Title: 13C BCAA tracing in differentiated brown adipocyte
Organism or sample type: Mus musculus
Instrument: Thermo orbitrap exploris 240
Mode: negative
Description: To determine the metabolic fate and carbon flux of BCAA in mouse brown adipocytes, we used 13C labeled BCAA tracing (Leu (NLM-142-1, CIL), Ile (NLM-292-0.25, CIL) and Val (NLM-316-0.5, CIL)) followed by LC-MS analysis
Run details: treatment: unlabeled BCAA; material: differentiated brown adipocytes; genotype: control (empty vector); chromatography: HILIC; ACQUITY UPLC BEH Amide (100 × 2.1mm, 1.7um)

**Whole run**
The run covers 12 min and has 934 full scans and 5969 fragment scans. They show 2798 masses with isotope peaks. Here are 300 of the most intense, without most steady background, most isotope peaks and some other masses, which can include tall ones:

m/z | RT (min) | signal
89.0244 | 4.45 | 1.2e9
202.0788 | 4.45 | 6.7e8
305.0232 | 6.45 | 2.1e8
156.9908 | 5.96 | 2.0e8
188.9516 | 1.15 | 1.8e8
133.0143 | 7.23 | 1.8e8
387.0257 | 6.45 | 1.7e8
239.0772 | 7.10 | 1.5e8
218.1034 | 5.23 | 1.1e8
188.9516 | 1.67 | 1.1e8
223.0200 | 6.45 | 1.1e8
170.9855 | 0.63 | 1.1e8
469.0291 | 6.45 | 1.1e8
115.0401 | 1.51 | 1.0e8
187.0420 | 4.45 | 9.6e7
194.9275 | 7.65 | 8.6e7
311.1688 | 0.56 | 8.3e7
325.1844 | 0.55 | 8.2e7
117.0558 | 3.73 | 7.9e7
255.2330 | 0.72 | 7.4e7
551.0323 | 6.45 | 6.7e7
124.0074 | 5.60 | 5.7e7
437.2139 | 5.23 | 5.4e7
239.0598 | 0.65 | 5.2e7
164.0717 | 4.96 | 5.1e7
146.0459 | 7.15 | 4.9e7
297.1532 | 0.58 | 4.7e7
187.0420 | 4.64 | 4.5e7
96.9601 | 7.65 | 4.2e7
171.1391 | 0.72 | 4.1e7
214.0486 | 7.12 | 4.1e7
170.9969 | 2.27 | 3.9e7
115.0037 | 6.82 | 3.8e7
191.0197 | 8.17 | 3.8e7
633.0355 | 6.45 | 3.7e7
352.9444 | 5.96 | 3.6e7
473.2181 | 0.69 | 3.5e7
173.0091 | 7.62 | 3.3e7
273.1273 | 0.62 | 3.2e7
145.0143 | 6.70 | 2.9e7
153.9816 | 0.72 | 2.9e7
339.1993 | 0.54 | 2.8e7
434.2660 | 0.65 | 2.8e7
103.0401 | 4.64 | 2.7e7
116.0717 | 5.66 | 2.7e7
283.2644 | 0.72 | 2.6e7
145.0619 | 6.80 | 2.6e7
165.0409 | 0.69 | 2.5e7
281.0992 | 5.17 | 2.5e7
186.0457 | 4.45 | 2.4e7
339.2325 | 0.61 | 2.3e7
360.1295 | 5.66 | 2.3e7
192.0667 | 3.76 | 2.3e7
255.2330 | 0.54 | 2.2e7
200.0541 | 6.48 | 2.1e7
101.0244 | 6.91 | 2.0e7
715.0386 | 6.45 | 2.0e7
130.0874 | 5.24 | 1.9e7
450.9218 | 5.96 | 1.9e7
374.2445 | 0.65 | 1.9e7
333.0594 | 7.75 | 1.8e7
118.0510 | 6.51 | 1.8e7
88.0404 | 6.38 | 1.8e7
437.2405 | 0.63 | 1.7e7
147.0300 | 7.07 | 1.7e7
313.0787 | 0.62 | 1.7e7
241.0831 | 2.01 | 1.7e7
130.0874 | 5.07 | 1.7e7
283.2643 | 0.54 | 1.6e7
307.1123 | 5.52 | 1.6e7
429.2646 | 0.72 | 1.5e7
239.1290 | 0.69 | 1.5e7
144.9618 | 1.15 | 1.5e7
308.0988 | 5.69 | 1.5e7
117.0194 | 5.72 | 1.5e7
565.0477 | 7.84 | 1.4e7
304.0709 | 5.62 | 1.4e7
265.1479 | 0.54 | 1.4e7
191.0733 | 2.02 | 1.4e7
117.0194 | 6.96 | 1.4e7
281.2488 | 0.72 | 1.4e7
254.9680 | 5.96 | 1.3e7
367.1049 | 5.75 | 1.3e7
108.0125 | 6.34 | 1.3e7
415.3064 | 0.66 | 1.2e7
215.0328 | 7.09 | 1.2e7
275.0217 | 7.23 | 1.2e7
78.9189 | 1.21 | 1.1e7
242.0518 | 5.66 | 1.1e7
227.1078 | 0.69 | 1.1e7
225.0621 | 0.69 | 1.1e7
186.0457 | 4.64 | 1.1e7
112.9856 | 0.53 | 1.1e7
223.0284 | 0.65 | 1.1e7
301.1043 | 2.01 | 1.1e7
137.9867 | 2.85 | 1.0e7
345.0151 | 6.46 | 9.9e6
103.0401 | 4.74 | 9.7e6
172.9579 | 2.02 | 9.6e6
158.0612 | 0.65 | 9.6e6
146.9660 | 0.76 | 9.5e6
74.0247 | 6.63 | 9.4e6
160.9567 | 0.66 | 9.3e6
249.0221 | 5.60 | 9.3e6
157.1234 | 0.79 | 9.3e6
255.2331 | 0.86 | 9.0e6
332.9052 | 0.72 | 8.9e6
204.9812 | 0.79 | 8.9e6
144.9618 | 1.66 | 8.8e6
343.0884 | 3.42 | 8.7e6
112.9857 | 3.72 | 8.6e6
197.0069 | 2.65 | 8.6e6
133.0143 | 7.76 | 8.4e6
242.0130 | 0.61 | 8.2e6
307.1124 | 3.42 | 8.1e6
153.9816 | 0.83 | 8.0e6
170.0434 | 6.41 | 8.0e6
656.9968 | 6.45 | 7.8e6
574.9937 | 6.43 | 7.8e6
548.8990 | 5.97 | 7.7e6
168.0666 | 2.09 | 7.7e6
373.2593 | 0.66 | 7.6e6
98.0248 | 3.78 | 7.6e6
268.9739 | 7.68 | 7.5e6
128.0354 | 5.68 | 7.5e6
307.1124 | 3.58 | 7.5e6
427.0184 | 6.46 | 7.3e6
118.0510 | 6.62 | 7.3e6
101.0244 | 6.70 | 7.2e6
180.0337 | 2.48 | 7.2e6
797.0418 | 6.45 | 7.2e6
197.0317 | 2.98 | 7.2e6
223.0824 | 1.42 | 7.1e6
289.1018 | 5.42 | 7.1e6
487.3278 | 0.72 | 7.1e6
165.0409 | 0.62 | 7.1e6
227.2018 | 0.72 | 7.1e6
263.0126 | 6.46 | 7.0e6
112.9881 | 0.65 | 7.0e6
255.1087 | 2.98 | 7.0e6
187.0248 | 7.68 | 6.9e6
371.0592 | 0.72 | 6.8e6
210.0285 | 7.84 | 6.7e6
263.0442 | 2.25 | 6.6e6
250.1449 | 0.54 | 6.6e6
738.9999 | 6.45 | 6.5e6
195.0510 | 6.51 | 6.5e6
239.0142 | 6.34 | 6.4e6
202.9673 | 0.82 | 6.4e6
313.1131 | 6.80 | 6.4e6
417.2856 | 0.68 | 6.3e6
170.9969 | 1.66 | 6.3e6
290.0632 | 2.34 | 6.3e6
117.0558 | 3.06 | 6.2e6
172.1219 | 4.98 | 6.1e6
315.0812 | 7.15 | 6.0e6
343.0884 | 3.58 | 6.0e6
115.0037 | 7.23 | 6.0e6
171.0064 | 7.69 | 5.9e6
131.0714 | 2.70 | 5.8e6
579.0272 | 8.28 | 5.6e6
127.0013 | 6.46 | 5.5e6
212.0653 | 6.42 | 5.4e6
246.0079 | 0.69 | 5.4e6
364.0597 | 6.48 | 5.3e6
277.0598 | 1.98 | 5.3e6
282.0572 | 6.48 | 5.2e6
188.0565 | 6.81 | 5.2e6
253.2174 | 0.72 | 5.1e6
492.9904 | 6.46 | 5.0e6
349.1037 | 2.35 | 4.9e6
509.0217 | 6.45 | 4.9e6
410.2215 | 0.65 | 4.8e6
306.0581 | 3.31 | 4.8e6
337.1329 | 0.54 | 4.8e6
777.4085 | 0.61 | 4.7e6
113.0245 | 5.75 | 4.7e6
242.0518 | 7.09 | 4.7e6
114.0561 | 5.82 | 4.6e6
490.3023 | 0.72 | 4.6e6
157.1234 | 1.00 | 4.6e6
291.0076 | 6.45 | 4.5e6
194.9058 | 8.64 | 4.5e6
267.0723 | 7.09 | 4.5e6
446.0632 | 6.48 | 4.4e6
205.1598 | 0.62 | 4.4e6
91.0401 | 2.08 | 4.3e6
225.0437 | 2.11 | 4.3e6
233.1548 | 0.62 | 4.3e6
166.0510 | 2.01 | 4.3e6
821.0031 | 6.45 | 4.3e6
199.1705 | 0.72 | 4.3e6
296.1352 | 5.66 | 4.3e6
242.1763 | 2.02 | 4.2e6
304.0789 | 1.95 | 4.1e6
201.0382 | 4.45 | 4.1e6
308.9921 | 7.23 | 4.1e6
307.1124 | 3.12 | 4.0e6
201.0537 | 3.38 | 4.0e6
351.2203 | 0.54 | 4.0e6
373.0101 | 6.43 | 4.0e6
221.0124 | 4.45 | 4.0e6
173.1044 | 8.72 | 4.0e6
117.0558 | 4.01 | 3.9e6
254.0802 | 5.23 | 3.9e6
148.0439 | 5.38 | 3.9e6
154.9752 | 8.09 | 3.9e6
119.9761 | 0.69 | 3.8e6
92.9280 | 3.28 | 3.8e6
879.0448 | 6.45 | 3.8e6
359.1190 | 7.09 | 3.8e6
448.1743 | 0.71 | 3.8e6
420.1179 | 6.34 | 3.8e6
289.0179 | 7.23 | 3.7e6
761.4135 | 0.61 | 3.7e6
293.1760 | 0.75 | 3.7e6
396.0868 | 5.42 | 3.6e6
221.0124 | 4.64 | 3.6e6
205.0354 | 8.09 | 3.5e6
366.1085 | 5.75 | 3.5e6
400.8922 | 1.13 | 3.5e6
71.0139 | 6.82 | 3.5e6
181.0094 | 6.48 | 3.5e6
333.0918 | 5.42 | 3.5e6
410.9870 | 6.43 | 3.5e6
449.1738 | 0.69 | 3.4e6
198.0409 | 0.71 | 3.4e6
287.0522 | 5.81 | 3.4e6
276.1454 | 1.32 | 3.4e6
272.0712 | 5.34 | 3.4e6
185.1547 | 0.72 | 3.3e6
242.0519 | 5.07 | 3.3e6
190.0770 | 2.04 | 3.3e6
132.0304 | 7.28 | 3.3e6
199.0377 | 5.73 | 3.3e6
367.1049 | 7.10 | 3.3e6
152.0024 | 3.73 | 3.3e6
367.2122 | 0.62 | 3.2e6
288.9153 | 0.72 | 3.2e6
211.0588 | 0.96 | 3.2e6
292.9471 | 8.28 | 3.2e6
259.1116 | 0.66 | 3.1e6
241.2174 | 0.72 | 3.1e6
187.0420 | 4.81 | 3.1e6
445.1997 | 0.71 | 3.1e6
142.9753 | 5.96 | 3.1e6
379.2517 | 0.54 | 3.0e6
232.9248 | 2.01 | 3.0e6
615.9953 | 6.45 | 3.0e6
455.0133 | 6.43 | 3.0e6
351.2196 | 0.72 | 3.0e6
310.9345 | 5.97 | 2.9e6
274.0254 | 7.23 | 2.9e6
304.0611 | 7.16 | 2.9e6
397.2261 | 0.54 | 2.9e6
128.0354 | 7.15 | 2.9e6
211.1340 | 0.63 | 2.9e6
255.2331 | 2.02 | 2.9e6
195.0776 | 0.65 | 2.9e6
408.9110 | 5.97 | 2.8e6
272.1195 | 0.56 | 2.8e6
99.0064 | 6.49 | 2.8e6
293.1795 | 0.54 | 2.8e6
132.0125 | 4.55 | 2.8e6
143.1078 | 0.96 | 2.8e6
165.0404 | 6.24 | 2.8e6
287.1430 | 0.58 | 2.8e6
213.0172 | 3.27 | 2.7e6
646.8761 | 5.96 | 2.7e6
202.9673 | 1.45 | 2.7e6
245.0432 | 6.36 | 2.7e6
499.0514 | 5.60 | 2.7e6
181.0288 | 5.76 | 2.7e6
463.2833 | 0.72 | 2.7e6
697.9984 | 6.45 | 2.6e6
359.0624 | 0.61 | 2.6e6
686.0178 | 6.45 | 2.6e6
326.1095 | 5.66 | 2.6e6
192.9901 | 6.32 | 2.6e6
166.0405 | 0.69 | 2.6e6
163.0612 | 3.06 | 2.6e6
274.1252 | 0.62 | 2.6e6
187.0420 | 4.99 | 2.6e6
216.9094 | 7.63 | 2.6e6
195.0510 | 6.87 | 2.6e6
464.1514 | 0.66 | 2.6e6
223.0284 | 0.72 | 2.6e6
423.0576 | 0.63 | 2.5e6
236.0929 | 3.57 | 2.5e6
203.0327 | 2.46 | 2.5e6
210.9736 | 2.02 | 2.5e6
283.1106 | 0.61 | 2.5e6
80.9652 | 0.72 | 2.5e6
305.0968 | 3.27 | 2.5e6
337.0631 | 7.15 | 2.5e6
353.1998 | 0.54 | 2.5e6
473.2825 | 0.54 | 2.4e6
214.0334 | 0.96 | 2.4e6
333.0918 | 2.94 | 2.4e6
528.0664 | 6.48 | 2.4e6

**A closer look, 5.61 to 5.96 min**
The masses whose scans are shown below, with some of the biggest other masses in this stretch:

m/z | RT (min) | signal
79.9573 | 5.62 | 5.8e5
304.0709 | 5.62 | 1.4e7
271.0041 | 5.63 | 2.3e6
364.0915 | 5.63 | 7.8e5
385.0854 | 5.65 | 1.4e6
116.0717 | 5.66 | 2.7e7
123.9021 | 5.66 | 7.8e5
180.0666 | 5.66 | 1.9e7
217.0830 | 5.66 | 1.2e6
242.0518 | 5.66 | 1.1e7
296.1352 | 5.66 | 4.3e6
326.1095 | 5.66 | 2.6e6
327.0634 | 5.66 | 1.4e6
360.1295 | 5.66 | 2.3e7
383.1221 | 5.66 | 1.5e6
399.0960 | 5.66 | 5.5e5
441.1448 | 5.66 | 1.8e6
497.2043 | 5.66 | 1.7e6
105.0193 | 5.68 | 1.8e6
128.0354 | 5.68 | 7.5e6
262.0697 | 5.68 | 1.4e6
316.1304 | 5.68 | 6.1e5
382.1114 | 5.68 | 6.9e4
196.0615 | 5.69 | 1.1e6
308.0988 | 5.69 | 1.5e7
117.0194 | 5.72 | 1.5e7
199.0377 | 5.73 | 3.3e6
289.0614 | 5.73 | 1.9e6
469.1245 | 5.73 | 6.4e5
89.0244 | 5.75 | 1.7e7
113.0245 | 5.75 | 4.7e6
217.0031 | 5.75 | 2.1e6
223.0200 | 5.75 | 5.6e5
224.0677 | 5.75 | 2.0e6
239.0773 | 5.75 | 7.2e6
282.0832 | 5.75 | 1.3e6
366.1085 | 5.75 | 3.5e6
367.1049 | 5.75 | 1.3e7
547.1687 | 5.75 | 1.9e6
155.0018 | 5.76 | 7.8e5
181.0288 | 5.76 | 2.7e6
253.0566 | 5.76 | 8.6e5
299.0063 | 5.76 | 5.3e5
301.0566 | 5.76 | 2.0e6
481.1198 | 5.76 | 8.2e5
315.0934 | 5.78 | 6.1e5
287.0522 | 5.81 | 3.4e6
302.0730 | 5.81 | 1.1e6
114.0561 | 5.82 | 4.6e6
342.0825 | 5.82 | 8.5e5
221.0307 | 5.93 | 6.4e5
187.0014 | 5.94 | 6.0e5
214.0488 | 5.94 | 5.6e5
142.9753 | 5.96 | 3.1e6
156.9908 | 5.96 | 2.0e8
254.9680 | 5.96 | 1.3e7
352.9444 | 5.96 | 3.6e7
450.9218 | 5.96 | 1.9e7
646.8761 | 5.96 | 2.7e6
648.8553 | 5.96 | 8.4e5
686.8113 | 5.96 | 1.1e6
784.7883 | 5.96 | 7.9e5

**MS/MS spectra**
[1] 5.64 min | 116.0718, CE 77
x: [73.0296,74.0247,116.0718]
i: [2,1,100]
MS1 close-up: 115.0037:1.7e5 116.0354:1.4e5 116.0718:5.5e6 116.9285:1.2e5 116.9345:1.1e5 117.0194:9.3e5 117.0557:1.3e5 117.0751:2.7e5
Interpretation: Fragments: 74.0247 C2H4NO2-, 73.0296 C3H5O2-. Likely formula C5H11NO2 ([M-H]-, ion C5H10NO2-). Class: Carboxylic acids and derivatives.
Candidates for C5H11NO2 [M-H]-, with the chance of each: 47% VALINE, CC(C)C(N)C(=O)O | 7% 3-amino-2-methylbutanoic acid, CC(N)C(C)C(=O)O | 4% 2-(propan-2-ylamino)acetic acid, CC(C)NCC(=O)O | 42% something else

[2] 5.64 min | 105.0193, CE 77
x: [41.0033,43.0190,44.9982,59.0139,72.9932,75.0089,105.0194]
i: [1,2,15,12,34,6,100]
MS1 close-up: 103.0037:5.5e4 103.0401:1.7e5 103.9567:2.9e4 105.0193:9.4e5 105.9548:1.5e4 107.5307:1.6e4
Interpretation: Peaks explained: 72.9932 C2HO3-, 59.0139 C2H3O2-, 44.9982 CHO2-. The ion is C3H5O4-. Class: Organooxygen compounds.

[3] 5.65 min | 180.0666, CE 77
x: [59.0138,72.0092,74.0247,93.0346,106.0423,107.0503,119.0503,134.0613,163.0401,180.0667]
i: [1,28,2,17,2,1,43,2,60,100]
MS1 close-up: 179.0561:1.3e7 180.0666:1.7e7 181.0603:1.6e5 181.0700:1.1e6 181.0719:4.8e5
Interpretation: Assigned product ions: 163.0401 C9H7O3-, 119.0503 C8H7O-, 93.0346 C6H5O-, 72.0092 C2H2NO2-. Neutral formula C9H11NO3 ([M-H]-); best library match Tyrosine, SMILES NC(Cc1ccc(O)cc1)C(=O)O. Belongs to Organic acids and derivatives / Carboxylic acids and derivatives.

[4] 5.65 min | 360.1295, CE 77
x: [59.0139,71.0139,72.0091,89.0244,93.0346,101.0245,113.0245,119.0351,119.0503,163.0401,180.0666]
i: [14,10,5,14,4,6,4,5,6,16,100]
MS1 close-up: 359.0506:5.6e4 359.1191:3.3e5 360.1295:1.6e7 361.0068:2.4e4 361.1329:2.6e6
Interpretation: Fragment formulas: 180.0666 C9H10NO3-, 163.0401 C9H7O3-, 89.0244 C3H5O3-, 59.0139 C2H3O2-. Level 4: C15H23NO9 | [M-H]-.

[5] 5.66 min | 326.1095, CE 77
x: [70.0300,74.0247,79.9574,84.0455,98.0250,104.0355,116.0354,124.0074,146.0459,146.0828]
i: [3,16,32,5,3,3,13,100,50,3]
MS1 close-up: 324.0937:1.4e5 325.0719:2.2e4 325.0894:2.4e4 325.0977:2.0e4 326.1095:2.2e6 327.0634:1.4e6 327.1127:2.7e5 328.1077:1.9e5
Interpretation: Ion formula probably C11H20NO10-. This ion alone may not settle the call. Some main peaks are unassigned, so the spectrum may be mixed.

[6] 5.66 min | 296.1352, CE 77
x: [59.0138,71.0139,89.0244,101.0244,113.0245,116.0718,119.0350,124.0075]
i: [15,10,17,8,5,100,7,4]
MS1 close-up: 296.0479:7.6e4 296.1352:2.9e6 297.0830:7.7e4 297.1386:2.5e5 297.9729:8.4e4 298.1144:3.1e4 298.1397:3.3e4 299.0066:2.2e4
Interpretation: Assigned product ions: 116.0718 C5H10NO2-, 89.0244 C3H5O3-, 71.0139 C3H3O2-, 59.0138 C2H3O2-. Ion formula probably C11H22NO8-.

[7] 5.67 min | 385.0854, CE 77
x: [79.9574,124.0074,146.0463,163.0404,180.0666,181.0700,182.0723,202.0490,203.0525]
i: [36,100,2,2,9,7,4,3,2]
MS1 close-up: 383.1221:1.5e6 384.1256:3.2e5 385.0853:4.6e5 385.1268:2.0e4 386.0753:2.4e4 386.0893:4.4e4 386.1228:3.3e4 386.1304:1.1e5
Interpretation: Unknown.

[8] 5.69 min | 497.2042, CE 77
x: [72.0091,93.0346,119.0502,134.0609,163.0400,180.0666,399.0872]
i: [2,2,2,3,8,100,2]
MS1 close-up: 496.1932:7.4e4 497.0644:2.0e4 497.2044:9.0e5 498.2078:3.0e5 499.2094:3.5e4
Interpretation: Ranked ion formulas (unconfirmed): C25H29N4O7- 0.57. Top candidate: [M-H]- of C25H30N4O7. Under C25H29N4O7-: assigned ions: 180.0666 C9H10NO3-, 163.0400 C9H7O3-.

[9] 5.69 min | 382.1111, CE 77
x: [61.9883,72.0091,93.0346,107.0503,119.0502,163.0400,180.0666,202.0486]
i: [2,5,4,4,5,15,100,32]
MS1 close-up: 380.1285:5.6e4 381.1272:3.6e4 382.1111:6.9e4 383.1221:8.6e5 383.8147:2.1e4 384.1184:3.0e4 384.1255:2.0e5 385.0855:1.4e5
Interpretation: Appears at about the same time as scan 4, and the two masses fit one molecule, C15H23NO9, as [M-H]- there and [M+Na-2H]- here. From this scan alone: Ranked ion formulas (unconfirmed): C13H24N3O6S2- 0.21. Neutral losses: C6H12O6 to 202.0486.

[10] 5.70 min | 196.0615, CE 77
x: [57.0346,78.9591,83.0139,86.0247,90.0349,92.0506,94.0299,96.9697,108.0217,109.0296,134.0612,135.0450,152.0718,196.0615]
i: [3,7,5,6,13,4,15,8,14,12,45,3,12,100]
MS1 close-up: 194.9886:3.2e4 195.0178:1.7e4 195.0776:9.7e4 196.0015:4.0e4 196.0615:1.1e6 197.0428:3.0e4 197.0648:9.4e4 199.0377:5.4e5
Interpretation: Assigned product ions: 134.0612 C8H8NO-, 94.0299 C5H4NO-. Likely formula C9H11NO4 ([M-H]-, ion C9H10NO4-).
Candidates for C9H11NO4 [M-H]-, with the chance of each: 14% O=C1C=CC2(O)CC(C(=O)O)NC2C1 | 5% 3-aminotricyclo[2.2.1.02,6]heptane-1,3-dicarboxylic acid, NC1(C(=O)O)C2CC3C1C3(C(=O)O)C2 | 3% 6-aminotricyclo[3.2.0.01,3]heptane-4,6-dicarboxylic acid, NC1(C(=O)O)CC23CC2C(C(=O)O)C13 | 78% something else

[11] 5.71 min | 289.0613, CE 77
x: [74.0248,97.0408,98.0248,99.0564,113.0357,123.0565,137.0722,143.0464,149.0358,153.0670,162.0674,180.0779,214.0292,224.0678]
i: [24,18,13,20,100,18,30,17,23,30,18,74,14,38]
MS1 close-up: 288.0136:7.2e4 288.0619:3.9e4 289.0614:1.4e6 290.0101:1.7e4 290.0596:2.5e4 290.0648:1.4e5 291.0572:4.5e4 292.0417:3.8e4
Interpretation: Fragment formulas: 180.0779 C8H10N3O2-, 113.0357 C4H5N2O2-. The ion is C9H13N4O5S-. Class: Carboxylic acids and derivatives.

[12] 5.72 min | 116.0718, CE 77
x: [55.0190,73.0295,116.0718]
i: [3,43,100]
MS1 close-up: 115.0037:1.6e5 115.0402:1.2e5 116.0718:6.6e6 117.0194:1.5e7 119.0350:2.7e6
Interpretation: Assigned product ions: 73.0295 C3H5O2-, 55.0190 C3H3O-. Likely formula C5H11NO2 ([M-H]-, ion C5H10NO2-).

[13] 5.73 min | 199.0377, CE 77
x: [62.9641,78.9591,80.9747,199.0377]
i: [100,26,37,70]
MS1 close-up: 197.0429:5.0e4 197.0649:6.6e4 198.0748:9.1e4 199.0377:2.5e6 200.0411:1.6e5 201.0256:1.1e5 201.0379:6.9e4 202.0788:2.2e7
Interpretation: Assigned product ions: 80.9747 H2O3P-, 78.9591 O3P-. Ion formula probably C5H12O6P-.
Candidates for C5H13O6P [M-H]-, with the chance of each: 24% OCC(CO)(CO)COP(O)O | 76% something else

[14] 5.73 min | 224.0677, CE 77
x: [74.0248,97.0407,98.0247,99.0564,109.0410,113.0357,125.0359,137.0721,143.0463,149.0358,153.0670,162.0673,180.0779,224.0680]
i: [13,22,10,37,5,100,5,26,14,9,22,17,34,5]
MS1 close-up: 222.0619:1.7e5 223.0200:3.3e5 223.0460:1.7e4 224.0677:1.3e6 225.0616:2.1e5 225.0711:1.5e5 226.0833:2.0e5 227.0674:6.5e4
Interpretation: Comes out with scan 11, whose fragments include this mass, so it may be a piece formed before the scan. Without that clue: Peaks explained: 180.0779 C8H10N3O2-, 153.0670 C7H9N2O2-, 137.0721 C7H9N2O-, 113.0357 C4H5N2O2-, 99.0564 C4H7N2O-, 97.0407 C4H5N2O-. The ion is C9H10N3O4-. Class: Carboxylic acids and derivatives.

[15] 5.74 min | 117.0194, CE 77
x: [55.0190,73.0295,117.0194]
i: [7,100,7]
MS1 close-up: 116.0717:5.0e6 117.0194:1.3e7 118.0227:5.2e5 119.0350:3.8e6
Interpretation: Assigned ions: 73.0295 C3H5O2-, 55.0190 C3H3O-. The ion is C4H5O4-.

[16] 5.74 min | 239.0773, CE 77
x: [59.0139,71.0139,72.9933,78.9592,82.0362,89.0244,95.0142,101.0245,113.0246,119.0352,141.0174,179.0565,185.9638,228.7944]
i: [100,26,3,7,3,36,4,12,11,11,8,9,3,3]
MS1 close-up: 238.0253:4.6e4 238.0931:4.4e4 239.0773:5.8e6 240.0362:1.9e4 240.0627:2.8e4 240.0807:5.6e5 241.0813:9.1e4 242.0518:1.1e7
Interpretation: Assigned ions: 101.0245 C4H5O3-, 89.0244 C3H5O3-, 71.0139 C3H3O2-, 59.0139 C2H3O2-. The ion is C8H15O8-.

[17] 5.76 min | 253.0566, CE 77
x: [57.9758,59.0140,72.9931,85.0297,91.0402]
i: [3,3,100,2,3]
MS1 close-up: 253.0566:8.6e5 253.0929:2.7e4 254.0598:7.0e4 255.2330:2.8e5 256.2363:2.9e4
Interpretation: The ion is C8H13O9-.
Candidates, with the chance of each: 10% [(2S,3S,4R)-2,3,4,5-tetrahydroxypentyl] 2-oxoacetate, O=CC(=O)OCC(O)C(O)C(O)CO as [M+HCOO]- | 5% O=C(O)C(O)OC1C(CO)OC(O)C(O)C1O as [M-H]- | 85% something else

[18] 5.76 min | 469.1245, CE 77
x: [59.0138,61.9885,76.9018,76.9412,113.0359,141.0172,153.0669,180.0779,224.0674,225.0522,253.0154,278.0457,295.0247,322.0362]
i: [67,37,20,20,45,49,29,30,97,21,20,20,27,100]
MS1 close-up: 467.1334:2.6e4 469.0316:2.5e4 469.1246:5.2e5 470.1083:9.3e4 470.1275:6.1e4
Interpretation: Ranked ion formulas (unconfirmed): C15H25N4O11S- 0.18. Fragments with one fitting formula: 153.0669 C7H9N2O2-, 113.0359 C4H5N2O2-, 59.0138 C2H3O2-.

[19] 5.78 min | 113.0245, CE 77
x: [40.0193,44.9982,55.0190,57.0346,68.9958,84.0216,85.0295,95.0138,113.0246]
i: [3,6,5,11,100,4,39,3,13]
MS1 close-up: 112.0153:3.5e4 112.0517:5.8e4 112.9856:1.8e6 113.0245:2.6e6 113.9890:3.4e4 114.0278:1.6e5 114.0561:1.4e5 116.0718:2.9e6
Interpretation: Appears at about the same time as scan 16, whose fragments include this mass, so it may be a piece formed before the scan. From this scan alone: Assigned ions: 85.0295 C4H5O2-, 57.0346 C3H5O-, 55.0190 C3H3O-, 44.9982 CHO2-. Likely formula C5H6O3 ([M-H]-, ion C5H5O3-). Some main peaks are unassigned, so the spectrum may be mixed.

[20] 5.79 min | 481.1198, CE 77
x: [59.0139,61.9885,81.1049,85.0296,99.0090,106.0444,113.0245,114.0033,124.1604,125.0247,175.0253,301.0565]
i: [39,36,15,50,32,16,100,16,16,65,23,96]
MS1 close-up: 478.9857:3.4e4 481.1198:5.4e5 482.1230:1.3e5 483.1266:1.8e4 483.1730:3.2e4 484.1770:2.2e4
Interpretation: Peaks explained: 301.0565 C12H13O9-, 113.0245 C5H5O3-. Ion formula probably C18H25O15-.

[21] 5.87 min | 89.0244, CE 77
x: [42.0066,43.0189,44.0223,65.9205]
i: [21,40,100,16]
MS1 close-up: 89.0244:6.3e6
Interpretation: The ion is C3H5O3-. Some main peaks are unassigned, so the spectrum may be mixed.

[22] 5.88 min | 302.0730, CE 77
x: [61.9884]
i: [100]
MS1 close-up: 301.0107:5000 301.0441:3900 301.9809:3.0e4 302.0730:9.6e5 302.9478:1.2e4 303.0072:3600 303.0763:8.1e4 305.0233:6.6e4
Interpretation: Ion formula probably C8H16NO11-. This ion alone may not settle the call.

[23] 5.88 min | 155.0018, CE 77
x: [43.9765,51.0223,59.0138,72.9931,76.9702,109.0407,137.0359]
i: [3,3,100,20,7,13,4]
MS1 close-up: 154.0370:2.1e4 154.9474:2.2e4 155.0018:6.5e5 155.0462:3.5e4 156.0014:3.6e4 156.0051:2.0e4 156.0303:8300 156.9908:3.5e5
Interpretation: Ion formula probably C3H7O5S-. This scan alone may not settle the call.

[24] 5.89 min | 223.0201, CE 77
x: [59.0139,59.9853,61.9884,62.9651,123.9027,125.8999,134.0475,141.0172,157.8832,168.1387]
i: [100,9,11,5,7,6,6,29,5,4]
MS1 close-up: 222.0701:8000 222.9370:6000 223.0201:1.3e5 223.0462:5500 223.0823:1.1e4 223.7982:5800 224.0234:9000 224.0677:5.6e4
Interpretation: Likely salt cluster ion: C6H9O6Na2-.

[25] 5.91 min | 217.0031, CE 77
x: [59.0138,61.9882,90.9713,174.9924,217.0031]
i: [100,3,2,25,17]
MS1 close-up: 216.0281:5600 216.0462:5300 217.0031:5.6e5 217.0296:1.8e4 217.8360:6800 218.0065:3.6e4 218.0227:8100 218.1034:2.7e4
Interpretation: Neutral losses: C2H2O to 174.9924. Fragments with one fitting formula: 59.0138 C2H3O2-.

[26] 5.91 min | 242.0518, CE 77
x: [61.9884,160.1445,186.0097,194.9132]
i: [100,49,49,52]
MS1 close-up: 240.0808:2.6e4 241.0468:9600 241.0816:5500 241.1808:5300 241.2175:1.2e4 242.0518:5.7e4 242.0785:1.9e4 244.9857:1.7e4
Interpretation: Ion formula probably C6H12NO9-. This scan alone may not settle the call. Some main peaks are unassigned, so the spectrum may be mixed.

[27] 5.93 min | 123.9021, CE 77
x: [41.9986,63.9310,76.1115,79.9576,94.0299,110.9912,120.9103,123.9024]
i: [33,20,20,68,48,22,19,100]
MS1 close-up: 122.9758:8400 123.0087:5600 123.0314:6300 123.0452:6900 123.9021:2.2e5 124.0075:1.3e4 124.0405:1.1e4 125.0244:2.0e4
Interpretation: Likely inorganic or metal-containing ion. This scan alone may not settle the call.

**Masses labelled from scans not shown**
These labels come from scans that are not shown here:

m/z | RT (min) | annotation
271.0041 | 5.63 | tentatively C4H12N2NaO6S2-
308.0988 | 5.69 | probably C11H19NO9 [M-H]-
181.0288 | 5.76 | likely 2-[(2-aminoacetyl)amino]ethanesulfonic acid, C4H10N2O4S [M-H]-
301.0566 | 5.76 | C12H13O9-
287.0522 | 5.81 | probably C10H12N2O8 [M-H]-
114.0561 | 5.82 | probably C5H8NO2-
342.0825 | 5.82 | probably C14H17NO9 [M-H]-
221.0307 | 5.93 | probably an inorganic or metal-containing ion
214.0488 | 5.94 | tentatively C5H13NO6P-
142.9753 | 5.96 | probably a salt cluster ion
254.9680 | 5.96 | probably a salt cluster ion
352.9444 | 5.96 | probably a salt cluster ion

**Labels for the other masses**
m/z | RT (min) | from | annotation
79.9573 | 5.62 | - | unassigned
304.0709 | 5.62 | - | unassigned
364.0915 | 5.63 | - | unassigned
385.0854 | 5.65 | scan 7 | unassigned
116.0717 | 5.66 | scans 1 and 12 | probably C5H11NO2 [M-H]-
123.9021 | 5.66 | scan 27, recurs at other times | probably an inorganic or metal-containing ion (perhaps background, or a peak's tail)
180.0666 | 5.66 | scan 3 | putatively Tyrosine, C9H11NO3 [M-H]-
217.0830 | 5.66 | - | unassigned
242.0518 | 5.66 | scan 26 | tentatively C6H12NO9- (the spectrum may be mixed)
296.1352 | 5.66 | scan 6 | tentatively C11H22NO8-
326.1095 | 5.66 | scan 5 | tentatively C11H20NO10- (the spectrum may be mixed)
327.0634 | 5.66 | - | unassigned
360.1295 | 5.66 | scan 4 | probably C15H23NO9 [M-H]-
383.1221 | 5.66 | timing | probably [2M+Na-2H]- of the molecule that gives 180.0666 (putatively Tyrosine)
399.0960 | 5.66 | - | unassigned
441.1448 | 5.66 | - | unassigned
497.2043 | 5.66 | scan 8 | unassigned
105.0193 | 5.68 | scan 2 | C3H5O4-
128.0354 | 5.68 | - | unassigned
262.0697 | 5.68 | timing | probably [M-H+CH3COONa]- of the molecule that gives 180.0666 (putatively Tyrosine)
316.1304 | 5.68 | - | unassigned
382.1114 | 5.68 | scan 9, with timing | probably [M+Na-2H]- of the molecule that gives 360.1295 (C15H23NO9)
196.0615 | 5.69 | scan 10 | probably C9H11NO4 [M-H]-
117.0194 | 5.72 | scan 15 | C4H5O4-
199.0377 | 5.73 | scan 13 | tentatively C5H12O6P-
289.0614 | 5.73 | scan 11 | C9H13N4O5S-
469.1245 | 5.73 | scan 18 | unassigned
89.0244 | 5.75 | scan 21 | probably C3H5O3- (the spectrum may be mixed)
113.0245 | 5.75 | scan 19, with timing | C5H5O3-, probably an in-source fragment of the molecule that gives 239.0773 (C8H15O8-)
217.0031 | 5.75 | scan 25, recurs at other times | unassigned (perhaps background, or a peak's tail)
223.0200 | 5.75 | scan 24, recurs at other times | probably a salt cluster ion (perhaps background, or a peak's tail)
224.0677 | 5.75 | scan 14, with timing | C9H10N3O4-, probably an in-source fragment of the molecule that gives 289.0614 (C9H13N4O5S-)
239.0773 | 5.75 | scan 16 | C8H15O8-
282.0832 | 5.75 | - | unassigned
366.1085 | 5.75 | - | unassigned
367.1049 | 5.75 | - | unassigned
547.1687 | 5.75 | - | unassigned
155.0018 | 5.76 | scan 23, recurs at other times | tentatively C3H7O5S- (perhaps background, or a peak's tail)
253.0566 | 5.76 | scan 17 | C8H13O9-
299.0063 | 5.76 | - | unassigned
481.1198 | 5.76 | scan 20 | tentatively C18H25O15-
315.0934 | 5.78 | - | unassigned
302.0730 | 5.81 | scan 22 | tentatively C8H16NO11-
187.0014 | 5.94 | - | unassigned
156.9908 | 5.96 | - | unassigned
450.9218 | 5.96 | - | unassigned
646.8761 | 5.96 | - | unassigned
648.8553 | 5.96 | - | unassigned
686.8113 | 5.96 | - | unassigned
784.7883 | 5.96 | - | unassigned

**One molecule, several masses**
- At 5.66 min, 3 masses probably come from one molecule, putatively Tyrosine (C9H11NO3): 180.0666 [M-H]-, 262.0697 [M-H+CH3COONa]- and 383.1221 [2M+Na-2H]-.
- At 5.66 min, 2 masses probably come from one molecule, C15H23NO9: 360.1295 [M-H]- and 382.1114 [M+Na-2H]-.